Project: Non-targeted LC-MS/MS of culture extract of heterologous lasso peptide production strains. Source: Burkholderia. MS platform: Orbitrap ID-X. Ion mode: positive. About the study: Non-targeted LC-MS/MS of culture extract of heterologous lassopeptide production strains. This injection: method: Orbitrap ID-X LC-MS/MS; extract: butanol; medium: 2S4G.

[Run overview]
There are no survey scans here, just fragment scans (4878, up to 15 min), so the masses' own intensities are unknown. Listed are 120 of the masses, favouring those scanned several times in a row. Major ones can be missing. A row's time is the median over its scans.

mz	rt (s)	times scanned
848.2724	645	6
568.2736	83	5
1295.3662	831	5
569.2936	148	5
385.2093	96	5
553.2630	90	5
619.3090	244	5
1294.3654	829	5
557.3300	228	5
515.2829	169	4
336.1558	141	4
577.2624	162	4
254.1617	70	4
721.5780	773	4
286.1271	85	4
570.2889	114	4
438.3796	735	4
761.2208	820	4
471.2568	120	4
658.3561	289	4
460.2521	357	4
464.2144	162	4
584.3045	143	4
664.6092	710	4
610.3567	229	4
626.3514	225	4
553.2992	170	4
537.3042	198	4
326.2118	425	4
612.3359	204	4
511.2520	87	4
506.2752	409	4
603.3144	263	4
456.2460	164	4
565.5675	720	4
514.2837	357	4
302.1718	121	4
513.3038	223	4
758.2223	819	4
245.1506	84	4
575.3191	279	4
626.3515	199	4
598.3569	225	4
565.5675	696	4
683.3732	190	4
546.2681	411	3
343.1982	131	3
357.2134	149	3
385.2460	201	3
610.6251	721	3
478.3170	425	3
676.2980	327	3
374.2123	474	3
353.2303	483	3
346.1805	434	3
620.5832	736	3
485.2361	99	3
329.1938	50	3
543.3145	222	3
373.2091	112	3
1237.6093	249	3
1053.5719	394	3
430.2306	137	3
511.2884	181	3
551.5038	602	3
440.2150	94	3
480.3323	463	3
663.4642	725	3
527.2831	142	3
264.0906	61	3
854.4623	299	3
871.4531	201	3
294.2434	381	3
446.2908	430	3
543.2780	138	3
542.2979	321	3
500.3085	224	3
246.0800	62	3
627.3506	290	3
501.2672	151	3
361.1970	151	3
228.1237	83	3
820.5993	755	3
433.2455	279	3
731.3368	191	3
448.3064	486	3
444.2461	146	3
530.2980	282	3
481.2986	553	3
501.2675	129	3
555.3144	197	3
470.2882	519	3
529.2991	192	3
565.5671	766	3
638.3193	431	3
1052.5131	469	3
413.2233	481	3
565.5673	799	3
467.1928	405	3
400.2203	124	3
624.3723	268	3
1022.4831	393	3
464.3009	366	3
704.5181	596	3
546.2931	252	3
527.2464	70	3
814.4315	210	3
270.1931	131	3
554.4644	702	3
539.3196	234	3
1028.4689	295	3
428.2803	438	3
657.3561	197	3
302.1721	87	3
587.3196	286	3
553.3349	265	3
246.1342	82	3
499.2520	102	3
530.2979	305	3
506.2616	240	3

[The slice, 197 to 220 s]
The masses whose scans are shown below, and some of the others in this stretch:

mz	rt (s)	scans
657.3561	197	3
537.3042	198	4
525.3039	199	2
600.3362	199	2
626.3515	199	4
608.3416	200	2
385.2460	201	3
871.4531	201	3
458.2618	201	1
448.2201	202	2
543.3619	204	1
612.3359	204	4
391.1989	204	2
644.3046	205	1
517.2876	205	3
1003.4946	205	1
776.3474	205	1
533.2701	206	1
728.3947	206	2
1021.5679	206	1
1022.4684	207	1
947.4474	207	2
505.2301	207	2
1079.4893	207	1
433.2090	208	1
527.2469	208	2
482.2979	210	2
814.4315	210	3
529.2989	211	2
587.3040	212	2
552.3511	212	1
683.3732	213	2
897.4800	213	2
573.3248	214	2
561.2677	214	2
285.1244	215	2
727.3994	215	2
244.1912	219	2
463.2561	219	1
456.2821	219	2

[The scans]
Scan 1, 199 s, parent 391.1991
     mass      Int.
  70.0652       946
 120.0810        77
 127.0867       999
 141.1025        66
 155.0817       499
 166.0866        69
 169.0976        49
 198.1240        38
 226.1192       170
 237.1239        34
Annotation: [M+H]+ of C19H26N4O5; a weak lead is CC(NC(=O)C1CCCN1C(=O)CN)C(=O)NC(Cc1ccccc1)C(=O)O or something close to it. Confidence 0.50.
Ranked candidates for C19H26N4O5 [M+H]+:
- CC(NC(=O)C1CCCN1C(=O)CN)C(=O)NC(Cc1ccccc1)C(=O)O 34%
- CC(NC(=O)C(Cc1ccccc1)NC(=O)C1CCCN1C(=O)CN)C(=O)O (in silico) 4%
- none of these 62%

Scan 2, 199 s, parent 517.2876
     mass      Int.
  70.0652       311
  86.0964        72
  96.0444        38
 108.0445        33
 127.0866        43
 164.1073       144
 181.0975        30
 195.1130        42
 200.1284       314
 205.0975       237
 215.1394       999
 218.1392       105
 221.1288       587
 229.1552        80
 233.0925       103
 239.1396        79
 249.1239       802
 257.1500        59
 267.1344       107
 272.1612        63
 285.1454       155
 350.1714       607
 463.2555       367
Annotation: Candidate ion formulas, none certain: C23H41N4O9+ 0.15. Losses from the precursor: 3 H2O to 463.2555. Low-mass fragments fit 164.1073 C10H14NO+, 86.0964 C5H12N+, 70.0652 C4H8N+. Commonly read as 70.0652 (proline immonium), though other structures fit.

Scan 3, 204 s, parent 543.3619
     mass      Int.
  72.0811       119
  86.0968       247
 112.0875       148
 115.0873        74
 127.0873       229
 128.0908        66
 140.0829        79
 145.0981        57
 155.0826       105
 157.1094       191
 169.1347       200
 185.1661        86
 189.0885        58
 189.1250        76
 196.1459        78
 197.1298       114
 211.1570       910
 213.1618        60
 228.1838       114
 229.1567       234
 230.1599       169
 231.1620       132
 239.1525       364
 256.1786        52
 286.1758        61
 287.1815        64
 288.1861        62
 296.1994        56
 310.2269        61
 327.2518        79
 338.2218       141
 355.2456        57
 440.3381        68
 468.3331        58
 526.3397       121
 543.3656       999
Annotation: Low-mass fragments fit 127.0873 C6H11N2O+, 115.0873 C5H11N2O+, 86.0968 C5H12N+, 72.0811 C4H10N+. Commonly read as 86.0968 (leucine or isoleucine immonium), though other structures fit.

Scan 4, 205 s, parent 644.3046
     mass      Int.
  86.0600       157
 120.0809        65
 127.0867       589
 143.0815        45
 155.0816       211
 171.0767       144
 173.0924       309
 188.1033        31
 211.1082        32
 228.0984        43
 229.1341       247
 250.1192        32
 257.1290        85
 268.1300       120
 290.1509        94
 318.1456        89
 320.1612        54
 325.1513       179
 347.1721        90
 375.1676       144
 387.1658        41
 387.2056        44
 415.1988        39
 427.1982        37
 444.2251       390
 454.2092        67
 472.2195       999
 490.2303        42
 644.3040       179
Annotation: Likely formula C30H41N7O9 ([M+H]+, ion C30H42N7O9+). Confidence 0.71.

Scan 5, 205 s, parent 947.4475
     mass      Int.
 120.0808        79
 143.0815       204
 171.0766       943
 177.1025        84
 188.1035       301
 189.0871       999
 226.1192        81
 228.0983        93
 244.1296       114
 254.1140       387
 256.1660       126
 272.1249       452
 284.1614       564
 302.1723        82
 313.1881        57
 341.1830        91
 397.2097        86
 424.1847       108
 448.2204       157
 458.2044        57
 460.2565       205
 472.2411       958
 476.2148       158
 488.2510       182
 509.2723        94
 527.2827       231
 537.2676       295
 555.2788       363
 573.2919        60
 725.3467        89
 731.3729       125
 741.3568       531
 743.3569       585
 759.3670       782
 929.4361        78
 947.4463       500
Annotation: Fragment formulas: 189.0871 C7H13N2O4+, 188.1035 C7H14N3O3+, 171.0766 C7H11N2O3+. [M+H]+ of C42H62N10O15; a weak lead is CC(C)CC(NC(=O)CNC(=O)C1CC(O)CN1C(=O)C(NC(=O)CNC(=O)C1CC(O)CN1C(=O)C(Cc1ccccc1)NC(=O)CN)C(C)O)C(=O)N1CC(O)CC1C(=O)NCC(=O)O or something close to it. Confidence 0.54. Likely class: Carboxylic acids and derivatives.

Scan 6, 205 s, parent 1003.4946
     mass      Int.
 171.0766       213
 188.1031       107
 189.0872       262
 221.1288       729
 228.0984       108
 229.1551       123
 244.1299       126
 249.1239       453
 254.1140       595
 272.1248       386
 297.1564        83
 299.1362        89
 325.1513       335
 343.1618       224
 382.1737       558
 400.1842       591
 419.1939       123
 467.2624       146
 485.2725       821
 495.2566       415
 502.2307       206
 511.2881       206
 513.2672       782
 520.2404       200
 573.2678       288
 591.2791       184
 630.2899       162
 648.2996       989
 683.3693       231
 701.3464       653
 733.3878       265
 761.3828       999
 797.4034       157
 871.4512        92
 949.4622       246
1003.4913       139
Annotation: Losses from the precursor: 3 H2O to 949.4622. Low-mass fragments fit 171.0766 C7H11N2O3+.

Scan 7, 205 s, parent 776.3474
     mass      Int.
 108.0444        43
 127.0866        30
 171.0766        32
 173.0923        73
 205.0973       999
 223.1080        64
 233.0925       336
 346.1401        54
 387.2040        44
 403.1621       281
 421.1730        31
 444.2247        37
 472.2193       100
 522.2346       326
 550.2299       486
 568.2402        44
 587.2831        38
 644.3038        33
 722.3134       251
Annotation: Losses from the precursor: 3 H2O to 722.3134. Low-mass fragments fit 173.0923 C7H13N2O3+.

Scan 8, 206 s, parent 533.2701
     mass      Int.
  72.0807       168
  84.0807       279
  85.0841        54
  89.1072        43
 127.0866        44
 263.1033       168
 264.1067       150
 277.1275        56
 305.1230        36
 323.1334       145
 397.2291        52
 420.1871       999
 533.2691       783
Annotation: Low-mass fragments fit 84.0807 C5H10N+, 72.0807 C4H10N+. Commonly read as 84.0807 (lysine or pipecolate immonium), though other structures fit.

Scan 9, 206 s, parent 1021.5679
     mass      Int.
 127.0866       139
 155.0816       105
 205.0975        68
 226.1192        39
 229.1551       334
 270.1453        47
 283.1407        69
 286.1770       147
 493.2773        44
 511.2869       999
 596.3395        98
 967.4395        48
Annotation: Best ion formula, uncertain: C46H77N12O14+. Another ion of the same compound would help confirm this. Confidence 0.61.

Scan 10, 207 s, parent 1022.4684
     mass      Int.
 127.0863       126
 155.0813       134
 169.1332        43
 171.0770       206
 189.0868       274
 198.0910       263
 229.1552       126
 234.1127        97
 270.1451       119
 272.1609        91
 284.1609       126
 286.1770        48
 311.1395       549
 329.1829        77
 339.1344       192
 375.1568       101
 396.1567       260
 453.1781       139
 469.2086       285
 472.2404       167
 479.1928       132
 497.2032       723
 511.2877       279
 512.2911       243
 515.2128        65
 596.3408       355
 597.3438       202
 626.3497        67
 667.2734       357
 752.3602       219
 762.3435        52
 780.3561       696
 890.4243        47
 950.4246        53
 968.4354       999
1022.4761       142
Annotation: Losses from the precursor: 3 H2O to 968.4354. Low-mass fragments fit 171.0770 C7H11N2O3+.

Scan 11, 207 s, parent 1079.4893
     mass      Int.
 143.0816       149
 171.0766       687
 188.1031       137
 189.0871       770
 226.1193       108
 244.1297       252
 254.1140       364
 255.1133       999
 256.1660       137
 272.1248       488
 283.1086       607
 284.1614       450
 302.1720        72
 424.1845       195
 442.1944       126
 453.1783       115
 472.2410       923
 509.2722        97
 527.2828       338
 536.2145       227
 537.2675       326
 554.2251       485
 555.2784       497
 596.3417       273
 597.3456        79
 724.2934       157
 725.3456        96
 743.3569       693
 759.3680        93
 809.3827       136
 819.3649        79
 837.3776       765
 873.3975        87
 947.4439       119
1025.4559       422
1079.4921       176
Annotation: Losses from the precursor: 3 H2O to 1025.4559, C5H8O4 to 947.4439. Low-mass fragments fit 171.0766 C7H11N2O3+, 143.0816 C6H11N2O2+.

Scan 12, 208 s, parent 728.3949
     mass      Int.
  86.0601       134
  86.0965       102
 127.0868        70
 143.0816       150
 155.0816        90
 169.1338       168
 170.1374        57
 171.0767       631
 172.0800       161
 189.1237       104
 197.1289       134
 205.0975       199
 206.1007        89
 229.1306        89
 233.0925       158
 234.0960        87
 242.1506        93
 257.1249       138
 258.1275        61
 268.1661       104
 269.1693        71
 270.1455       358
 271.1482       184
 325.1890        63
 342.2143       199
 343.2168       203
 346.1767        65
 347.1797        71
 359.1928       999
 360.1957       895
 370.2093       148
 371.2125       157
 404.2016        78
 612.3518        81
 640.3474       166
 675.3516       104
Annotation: Likely formula C31H53N9O11 ([M+H]+, ion C31H54N9O11+). Confidence 0.74.

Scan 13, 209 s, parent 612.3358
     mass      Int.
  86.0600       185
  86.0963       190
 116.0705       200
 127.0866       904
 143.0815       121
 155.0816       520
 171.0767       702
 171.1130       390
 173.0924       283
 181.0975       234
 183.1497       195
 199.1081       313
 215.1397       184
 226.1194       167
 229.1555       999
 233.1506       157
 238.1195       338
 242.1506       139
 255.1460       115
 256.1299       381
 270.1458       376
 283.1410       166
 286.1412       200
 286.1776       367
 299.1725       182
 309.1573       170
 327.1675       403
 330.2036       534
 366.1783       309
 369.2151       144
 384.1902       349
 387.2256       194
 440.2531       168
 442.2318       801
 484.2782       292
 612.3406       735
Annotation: Low-mass fragments fit 173.0924 C7H13N2O3+, 171.1130 C8H15N2O2+, 171.0767 C7H11N2O3+, 155.0816 C7H11N2O2+, 127.0866 C6H11N2O+.

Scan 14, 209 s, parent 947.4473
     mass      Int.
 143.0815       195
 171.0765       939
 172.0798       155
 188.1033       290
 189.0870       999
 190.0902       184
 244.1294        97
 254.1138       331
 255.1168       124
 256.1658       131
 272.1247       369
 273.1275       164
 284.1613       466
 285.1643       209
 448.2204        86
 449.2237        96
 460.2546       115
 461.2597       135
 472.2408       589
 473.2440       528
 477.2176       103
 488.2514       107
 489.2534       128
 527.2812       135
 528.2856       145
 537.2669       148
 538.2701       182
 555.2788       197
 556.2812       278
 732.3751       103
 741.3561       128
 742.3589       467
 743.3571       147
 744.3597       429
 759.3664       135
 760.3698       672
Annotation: Best ion formula, uncertain: C42H63N10O15+. Confidence 0.62.
Ranked candidates for C42H62N10O15 [M+H]+:
- CC(C)CC(NC(=O)CNC(=O)C1CC(O)CN1C(=O)C(NC(=O)CNC(=O)C1CC(O)CN1C(=O)C(Cc1ccccc1)NC(=O)CN)C(C)O)C(=O)N1CC(O)CC1C(=O)NCC(=O)O 21%
- none of these 79%

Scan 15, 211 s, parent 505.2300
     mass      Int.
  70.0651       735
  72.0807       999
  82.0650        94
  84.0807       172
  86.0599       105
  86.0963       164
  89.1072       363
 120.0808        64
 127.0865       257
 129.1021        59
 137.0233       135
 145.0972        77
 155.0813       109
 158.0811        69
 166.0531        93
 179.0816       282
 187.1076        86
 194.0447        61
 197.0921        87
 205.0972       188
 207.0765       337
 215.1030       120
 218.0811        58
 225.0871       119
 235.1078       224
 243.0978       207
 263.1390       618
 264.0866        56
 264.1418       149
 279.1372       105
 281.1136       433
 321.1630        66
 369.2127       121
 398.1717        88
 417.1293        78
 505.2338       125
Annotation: Best ion formula, uncertain: C24H33N4O8+. Confidence 0.59.
Ranked candidates for C24H32N4O8 [M+H]+:
- NCCCCNC(=O)C(CCC(O)CNC(=O)c1cccc(O)c1O)NC(=O)c1cccc(O)c1O (in silico) 11%
- none of these 89%

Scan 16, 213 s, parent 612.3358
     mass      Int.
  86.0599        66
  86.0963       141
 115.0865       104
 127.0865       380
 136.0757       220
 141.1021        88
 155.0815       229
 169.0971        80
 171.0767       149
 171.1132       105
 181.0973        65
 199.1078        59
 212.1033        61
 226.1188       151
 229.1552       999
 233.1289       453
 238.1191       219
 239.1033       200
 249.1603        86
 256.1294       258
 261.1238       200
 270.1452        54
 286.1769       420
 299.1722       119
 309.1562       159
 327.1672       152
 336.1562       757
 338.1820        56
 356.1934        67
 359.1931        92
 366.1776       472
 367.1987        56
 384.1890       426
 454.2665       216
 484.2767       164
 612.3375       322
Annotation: Fragment formulas: 384.1890 C16H26N5O6+, 233.1289 C13H17N2O2+, 229.1552 C11H21N2O3+, 127.0865 C6H11N2O+. Best ion formula, uncertain: C27H46N7O9+. Confidence 0.77.

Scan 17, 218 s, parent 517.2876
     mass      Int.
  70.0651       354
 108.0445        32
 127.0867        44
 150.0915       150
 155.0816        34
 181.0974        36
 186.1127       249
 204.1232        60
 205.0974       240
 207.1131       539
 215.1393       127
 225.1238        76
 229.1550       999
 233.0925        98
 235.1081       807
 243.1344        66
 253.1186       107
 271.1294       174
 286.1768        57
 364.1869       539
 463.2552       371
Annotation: Candidate ion formulas, none certain: C23H41N4O9+ 0.17. Losses from the precursor: 3 H2O to 463.2552. Low-mass fragments fit 150.0915 C9H12NO+, 70.0651 C4H8N+. Commonly read as 70.0651 (proline immonium), though other structures fit.

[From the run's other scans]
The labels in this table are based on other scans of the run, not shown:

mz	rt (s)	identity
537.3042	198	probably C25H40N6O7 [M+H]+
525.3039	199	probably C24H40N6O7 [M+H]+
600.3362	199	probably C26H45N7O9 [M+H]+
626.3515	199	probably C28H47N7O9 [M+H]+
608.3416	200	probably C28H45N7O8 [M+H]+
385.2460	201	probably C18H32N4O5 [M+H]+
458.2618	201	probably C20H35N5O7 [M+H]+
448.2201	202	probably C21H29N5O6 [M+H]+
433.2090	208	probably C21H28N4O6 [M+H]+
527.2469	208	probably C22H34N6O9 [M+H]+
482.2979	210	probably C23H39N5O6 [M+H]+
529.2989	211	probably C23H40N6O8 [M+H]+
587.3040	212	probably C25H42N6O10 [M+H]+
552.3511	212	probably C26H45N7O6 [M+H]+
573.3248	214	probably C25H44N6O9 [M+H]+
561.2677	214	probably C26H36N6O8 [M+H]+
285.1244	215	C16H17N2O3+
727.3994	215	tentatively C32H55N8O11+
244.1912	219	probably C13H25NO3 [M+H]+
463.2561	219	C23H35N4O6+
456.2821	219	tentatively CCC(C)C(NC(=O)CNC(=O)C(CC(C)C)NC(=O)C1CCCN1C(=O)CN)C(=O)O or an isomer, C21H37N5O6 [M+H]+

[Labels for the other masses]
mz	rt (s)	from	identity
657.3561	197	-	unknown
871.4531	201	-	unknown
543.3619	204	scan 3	unknown
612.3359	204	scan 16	tentatively C27H46N7O9+
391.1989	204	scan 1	tentatively CC(NC(=O)C1CCCN1C(=O)CN)C(=O)NC(Cc1ccccc1)C(=O)O or an isomer, C19H26N4O5 [M+H]+
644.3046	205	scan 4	probably C30H41N7O9 [M+H]+
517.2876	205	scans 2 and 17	unknown
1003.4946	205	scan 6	unknown
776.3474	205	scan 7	unknown
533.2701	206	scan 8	unknown
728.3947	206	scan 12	probably C31H53N9O11 [M+H]+
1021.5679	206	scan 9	tentatively C46H77N12O14+
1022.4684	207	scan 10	unknown
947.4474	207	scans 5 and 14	tentatively CC(C)CC(NC(=O)CNC(=O)C1CC(O)CN1C(=O)C(NC(=O)CNC(=O)C1CC(O)CN1C(=O)C(Cc1ccccc1)NC(=O)CN)C(C)O)C(=O)N1CC(O)CC1C(=O)NCC(=O)O or an isomer, C42H62N10O15 [M+H]+
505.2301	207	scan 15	tentatively C24H33N4O8+
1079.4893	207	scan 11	unknown
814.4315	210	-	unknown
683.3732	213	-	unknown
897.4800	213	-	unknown